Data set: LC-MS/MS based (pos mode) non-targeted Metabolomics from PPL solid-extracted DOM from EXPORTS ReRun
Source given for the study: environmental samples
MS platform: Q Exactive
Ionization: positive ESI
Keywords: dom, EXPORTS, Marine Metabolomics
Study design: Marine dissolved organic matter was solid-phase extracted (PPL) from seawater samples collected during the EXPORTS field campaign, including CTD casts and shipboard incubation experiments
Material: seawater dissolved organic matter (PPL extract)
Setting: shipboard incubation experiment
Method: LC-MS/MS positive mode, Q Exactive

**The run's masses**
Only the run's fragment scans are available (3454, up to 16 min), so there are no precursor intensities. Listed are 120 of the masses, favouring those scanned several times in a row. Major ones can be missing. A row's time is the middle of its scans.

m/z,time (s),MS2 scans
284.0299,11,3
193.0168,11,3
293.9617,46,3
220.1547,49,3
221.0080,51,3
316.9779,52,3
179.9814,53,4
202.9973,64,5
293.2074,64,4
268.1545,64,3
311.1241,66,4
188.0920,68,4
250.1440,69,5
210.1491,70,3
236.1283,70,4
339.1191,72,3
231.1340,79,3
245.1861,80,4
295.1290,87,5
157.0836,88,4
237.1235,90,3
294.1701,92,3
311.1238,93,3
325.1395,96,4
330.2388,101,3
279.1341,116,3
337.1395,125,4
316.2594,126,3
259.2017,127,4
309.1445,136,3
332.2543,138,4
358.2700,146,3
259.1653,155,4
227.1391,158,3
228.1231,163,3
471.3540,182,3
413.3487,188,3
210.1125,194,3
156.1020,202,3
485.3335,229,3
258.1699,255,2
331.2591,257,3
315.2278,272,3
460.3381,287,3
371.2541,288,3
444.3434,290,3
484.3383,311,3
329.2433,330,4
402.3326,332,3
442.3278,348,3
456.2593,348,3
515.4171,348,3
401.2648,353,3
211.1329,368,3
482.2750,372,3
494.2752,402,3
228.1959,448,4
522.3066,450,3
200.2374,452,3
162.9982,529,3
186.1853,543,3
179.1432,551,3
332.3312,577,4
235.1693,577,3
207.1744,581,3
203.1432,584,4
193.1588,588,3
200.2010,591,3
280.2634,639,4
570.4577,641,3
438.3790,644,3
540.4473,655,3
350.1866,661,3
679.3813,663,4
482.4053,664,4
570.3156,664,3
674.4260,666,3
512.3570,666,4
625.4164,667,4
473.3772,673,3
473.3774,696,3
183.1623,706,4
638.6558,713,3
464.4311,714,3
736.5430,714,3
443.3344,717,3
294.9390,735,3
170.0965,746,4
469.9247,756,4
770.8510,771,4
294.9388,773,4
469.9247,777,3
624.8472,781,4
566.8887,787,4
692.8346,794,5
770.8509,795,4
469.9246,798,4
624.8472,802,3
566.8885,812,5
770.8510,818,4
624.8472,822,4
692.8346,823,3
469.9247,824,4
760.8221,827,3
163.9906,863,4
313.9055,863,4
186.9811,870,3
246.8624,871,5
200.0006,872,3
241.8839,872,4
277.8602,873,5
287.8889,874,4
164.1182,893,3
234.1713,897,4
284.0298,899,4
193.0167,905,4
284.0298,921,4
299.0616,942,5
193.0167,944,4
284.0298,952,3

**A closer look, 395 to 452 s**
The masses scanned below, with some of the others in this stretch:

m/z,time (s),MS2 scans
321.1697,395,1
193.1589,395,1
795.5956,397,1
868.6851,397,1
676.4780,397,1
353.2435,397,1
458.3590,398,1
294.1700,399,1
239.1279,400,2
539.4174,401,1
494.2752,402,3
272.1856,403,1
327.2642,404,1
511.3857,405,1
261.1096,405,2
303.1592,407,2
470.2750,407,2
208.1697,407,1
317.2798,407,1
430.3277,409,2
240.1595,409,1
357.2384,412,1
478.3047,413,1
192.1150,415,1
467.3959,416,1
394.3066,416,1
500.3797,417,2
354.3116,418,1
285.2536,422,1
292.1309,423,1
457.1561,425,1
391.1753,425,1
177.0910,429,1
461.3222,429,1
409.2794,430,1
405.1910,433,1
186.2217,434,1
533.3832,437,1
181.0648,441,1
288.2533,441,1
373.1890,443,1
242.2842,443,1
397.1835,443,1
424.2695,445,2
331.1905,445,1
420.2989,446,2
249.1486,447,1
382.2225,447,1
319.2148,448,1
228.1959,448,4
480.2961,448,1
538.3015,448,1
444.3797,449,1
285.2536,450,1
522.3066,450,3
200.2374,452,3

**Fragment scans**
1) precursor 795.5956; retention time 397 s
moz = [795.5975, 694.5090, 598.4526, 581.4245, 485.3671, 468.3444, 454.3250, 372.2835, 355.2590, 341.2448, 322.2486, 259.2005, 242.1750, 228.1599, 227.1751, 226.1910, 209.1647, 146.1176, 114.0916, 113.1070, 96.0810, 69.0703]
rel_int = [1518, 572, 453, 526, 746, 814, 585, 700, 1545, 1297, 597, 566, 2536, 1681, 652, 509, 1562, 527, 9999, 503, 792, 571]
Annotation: Fragments with one fitting formula: 146.1176 C7H16NO2+, 114.0916 C6H12NO+, 96.0810 C6H10N+, 69.0703 C5H9+.

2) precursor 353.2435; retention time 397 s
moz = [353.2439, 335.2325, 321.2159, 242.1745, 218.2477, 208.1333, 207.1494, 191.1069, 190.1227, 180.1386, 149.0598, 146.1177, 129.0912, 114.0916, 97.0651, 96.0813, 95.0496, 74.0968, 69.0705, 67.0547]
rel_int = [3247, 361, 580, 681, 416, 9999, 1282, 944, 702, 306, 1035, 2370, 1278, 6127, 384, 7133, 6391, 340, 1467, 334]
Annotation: Assigned ions: 208.1333 C12H18NO2+, 146.1177 C7H16NO2+, 114.0916 C6H12NO+, 96.0813 C6H10N+, 95.0496 C6H7O+, 69.0705 C5H9+. Composition C19H33N2O4+; not identified further. Confidence 0.99.

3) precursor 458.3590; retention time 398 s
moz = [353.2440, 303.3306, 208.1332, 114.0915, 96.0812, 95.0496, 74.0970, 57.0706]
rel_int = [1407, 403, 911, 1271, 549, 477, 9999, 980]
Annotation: Candidate ion formulas, none certain: C24H48N3O5+ 0.16. Fragments with one fitting formula: 114.0915 C6H12NO+, 96.0812 C6H10N+, 74.0970 C4H12N+.

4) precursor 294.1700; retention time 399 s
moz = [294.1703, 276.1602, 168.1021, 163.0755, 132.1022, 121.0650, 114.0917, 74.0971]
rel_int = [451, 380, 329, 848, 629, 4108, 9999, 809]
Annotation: Composition C16H24NO4+; not identified further. Confidence 1.00.

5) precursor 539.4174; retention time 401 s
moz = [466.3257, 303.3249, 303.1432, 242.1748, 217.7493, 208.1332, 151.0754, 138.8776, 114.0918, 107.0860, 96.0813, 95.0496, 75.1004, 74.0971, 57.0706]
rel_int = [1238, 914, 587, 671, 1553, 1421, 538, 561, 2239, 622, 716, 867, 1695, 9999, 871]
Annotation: Fragments with one fitting formula: 114.0918 C6H12NO+, 107.0860 C8H11+, 96.0813 C6H10N+, 95.0496 C6H7O+, 74.0971 C4H12N+.

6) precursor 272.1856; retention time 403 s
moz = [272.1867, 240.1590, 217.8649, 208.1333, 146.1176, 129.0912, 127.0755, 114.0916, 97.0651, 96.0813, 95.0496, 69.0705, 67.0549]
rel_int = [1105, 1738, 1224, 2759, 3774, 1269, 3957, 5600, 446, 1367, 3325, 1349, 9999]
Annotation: Peaks explained: 127.0755 C7H11O2+, 114.0916 C6H12NO+, 67.0549 C5H7+. C14H26NO4+; most likely C14H25NO4 as [M+H]+. No structure assigned. Confidence 0.88.

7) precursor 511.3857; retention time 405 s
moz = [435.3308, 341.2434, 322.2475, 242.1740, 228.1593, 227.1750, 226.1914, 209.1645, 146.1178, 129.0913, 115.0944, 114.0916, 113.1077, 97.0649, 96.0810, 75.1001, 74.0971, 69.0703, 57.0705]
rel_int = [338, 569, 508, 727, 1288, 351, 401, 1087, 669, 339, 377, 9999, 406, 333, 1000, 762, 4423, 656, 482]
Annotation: Candidate ion formulas, none certain: C27H51N4O5+ 0.12. Fragments with one fitting formula: 146.1178 C7H16NO2+, 114.0916 C6H12NO+, 96.0810 C6H10N+, 74.0971 C4H12N+, 69.0703 C5H9+.

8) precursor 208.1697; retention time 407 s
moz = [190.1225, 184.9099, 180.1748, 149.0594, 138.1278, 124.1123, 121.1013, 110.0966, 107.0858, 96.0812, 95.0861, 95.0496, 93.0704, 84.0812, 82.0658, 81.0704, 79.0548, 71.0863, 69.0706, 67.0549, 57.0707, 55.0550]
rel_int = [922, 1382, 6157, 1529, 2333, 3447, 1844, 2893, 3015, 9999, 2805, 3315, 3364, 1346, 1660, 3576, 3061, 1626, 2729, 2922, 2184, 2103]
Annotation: Fragment formulas: 180.1748 C12H22N+, 96.0812 C6H10N+, 81.0704 C6H9+. Composition C13H22NO+; not identified further. Confidence 0.97.

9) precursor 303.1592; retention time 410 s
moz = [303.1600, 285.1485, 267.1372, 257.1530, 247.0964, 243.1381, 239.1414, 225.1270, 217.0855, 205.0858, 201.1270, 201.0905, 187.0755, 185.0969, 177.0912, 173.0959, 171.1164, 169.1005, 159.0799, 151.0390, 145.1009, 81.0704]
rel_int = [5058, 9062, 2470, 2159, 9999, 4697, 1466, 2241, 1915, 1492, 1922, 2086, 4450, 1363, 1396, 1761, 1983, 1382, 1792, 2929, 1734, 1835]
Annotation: Composition C18H23O4+; not identified further. Confidence 1.00.

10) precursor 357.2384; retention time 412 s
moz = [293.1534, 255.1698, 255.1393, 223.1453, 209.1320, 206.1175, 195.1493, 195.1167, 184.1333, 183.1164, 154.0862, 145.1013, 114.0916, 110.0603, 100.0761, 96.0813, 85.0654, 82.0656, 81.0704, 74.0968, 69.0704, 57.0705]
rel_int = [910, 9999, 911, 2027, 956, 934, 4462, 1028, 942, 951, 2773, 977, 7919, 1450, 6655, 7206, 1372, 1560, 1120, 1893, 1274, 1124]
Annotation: C18H33N2O5+; most likely C18H32N2O5 as [M+H]+. No structure assigned. Confidence 0.93.

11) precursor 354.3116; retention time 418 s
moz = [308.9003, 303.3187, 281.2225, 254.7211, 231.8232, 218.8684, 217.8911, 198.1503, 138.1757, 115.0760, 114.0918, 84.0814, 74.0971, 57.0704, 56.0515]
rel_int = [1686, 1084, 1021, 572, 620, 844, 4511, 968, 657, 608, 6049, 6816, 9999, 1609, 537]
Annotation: Candidate ion formulas, none certain: C20H40N3O2+ 0.65. Top candidate: [M+H]+ of C20H39N3O2. Fragments with one fitting formula: 115.0760 C6H11O2+, 114.0918 C6H12NO+, 84.0814 C5H10N+, 74.0971 C4H12N+, 57.0704 C4H9+.

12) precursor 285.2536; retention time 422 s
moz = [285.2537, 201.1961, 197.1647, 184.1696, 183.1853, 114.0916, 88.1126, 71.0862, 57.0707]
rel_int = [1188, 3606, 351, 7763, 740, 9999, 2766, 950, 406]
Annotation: C16H33N2O2+; most likely C16H32N2O2 as [M+H]+. No structure assigned. Confidence 0.98. Class: Fatty Acyls.
Chance of each structure for C16H32N2O2 [M+H]+: CCCCCNC(=O)CCCCCNC(=O)CCCC (in silico) 0.10; other 0.90

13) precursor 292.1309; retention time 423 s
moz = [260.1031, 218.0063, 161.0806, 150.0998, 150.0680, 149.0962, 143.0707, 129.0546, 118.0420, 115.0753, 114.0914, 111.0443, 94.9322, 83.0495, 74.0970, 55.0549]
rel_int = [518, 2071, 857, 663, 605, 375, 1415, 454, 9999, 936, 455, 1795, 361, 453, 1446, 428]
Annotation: Fragments: 111.0443 C6H7O2+, 74.0970 C4H12N+. Ion formula probably C14H18N3O4+. Confidence 0.69.

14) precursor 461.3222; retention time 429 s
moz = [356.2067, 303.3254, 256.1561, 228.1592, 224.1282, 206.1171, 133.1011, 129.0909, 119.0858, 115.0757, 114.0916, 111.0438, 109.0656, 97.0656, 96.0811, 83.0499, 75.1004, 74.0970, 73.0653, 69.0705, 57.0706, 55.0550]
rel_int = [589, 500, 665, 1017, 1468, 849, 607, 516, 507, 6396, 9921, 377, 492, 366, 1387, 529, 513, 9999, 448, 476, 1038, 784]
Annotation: Fragments with one fitting formula: 119.0858 C9H11+, 115.0757 C6H11O2+, 114.0916 C6H12NO+, 96.0811 C6H10N+, 74.0970 C4H12N+.

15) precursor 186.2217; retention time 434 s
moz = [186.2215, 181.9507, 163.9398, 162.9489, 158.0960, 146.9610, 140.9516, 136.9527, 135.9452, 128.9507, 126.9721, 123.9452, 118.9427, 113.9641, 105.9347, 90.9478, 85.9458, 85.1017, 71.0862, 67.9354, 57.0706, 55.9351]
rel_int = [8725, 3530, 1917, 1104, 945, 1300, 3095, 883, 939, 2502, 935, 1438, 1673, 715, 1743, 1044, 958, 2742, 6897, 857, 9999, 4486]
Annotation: Peaks explained: 71.0862 C5H11+, 57.0706 C4H9+. Composition C12H28N+; not identified further.

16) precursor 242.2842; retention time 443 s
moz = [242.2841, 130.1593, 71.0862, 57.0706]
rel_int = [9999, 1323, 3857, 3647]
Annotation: Composition C16H36N+; not identified further. Confidence 1.00.

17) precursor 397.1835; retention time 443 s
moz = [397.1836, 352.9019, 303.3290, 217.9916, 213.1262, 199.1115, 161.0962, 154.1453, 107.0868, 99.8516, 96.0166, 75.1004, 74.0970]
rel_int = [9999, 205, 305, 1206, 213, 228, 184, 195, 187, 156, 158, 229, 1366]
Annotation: Fragments with one fitting formula: 161.0962 C11H13O+, 74.0970 C4H12N+.

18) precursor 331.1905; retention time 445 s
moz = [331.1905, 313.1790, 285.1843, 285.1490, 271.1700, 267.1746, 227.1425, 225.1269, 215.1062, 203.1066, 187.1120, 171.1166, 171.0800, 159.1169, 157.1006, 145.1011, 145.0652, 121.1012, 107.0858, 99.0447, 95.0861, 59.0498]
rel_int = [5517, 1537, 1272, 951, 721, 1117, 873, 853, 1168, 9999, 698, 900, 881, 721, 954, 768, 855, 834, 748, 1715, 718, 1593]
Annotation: Fragment formulas: 203.1066 C13H15O2+, 99.0447 C5H7O2+, 59.0498 C3H7O+. Composition C20H27O4+; not identified further. Confidence 1.00.

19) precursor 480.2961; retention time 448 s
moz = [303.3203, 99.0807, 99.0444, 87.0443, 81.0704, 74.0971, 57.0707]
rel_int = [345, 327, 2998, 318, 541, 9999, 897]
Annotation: Ion formula probably C26H42NO7+. Another ion of the same compound would help confirm this. Confidence 0.59.

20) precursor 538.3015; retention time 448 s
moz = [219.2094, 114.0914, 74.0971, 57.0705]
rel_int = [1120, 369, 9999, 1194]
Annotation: Candidate ion formulas, none certain: C28H44NO9+ 0.52. Fragments with one fitting formula: 74.0971 C4H12N+, 57.0705 C4H9+.

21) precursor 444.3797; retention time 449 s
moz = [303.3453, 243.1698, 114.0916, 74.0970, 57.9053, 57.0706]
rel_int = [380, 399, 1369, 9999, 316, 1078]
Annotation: Candidate ion formulas, none certain: C24H50N3O4+ 0.51. Top candidate: [M+H]+ of C24H49N3O4. Fragments with one fitting formula: 114.0916 C6H12NO+, 74.0970 C4H12N+.

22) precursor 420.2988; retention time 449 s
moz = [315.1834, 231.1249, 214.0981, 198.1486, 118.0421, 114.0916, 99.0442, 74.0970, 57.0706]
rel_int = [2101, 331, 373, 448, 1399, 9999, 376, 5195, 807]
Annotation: Fragments with one fitting formula: 114.0916 C6H12NO+, 74.0970 C4H12N+.

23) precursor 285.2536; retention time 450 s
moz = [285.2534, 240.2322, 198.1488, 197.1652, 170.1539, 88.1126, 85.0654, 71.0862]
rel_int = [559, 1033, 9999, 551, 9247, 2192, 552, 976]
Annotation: Tentatively N,N'-dipentylhexanediamide, CCCCCNC(=O)CCCCC(=O)NCCCCC (C16H32N2O2, [M+H]+). Confidence 0.59. Class: Fatty Acyls.
Chance of each structure for C16H32N2O2 [M+H]+: N,N'-dipentylhexanediamide, CCCCCNC(=O)CCCCC(=O)NCCCCC 0.59; N,N'-bis(3-methylbutyl)hexanediamide, CC(C)CCNC(=O)CCCCC(=O)NCCC(C)C 0.06; other 0.35

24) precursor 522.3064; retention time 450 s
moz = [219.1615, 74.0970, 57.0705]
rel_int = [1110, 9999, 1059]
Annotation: Assigned product ions: 74.0970 C4H12N+, 57.0705 C4H9+. Ion formula probably C28H44NO8+. Confidence 0.66.

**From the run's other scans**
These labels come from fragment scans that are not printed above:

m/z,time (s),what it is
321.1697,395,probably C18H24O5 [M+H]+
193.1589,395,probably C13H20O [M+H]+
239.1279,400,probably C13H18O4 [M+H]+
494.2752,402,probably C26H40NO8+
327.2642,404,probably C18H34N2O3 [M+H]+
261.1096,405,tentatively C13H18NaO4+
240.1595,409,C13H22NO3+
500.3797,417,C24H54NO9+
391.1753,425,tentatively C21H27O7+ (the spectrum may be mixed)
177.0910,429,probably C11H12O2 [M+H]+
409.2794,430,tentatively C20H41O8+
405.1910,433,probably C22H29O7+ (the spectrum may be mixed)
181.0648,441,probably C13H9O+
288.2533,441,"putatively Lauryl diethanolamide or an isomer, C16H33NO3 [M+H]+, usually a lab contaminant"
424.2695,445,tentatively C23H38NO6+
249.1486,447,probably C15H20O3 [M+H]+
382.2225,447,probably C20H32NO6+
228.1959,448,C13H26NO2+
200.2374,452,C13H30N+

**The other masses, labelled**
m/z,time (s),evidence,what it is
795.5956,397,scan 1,not assigned
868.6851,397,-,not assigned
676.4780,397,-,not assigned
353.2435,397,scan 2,C19H33N2O4+
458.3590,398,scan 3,not assigned
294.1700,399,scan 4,C16H24NO4+
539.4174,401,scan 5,not assigned
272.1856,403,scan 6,probably C14H25NO4 [M+H]+
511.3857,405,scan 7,not assigned
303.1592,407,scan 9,C18H23O4+
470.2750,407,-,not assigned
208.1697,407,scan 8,C13H22NO+
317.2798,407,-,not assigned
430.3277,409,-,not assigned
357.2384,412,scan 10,probably C18H32N2O5 [M+H]+
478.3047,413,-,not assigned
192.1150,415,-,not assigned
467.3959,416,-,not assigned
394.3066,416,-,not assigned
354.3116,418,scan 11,not assigned
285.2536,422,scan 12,probably C16H32N2O2 [M+H]+
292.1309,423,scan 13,tentatively C14H18N3O4+
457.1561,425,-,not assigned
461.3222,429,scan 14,not assigned
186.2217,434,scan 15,probably C12H28N+
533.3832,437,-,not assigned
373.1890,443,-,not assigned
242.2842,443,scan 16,C16H36N+
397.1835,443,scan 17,not assigned
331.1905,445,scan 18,C20H27O4+
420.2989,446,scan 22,not assigned
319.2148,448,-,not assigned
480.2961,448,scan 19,tentatively C26H42NO7+
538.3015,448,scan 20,not assigned
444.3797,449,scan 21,not assigned
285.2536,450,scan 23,"tentatively N,N'-dipentylhexanediamide, C16H32N2O2 [M+H]+, usually a lab contaminant"
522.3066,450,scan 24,tentatively C28H44NO8+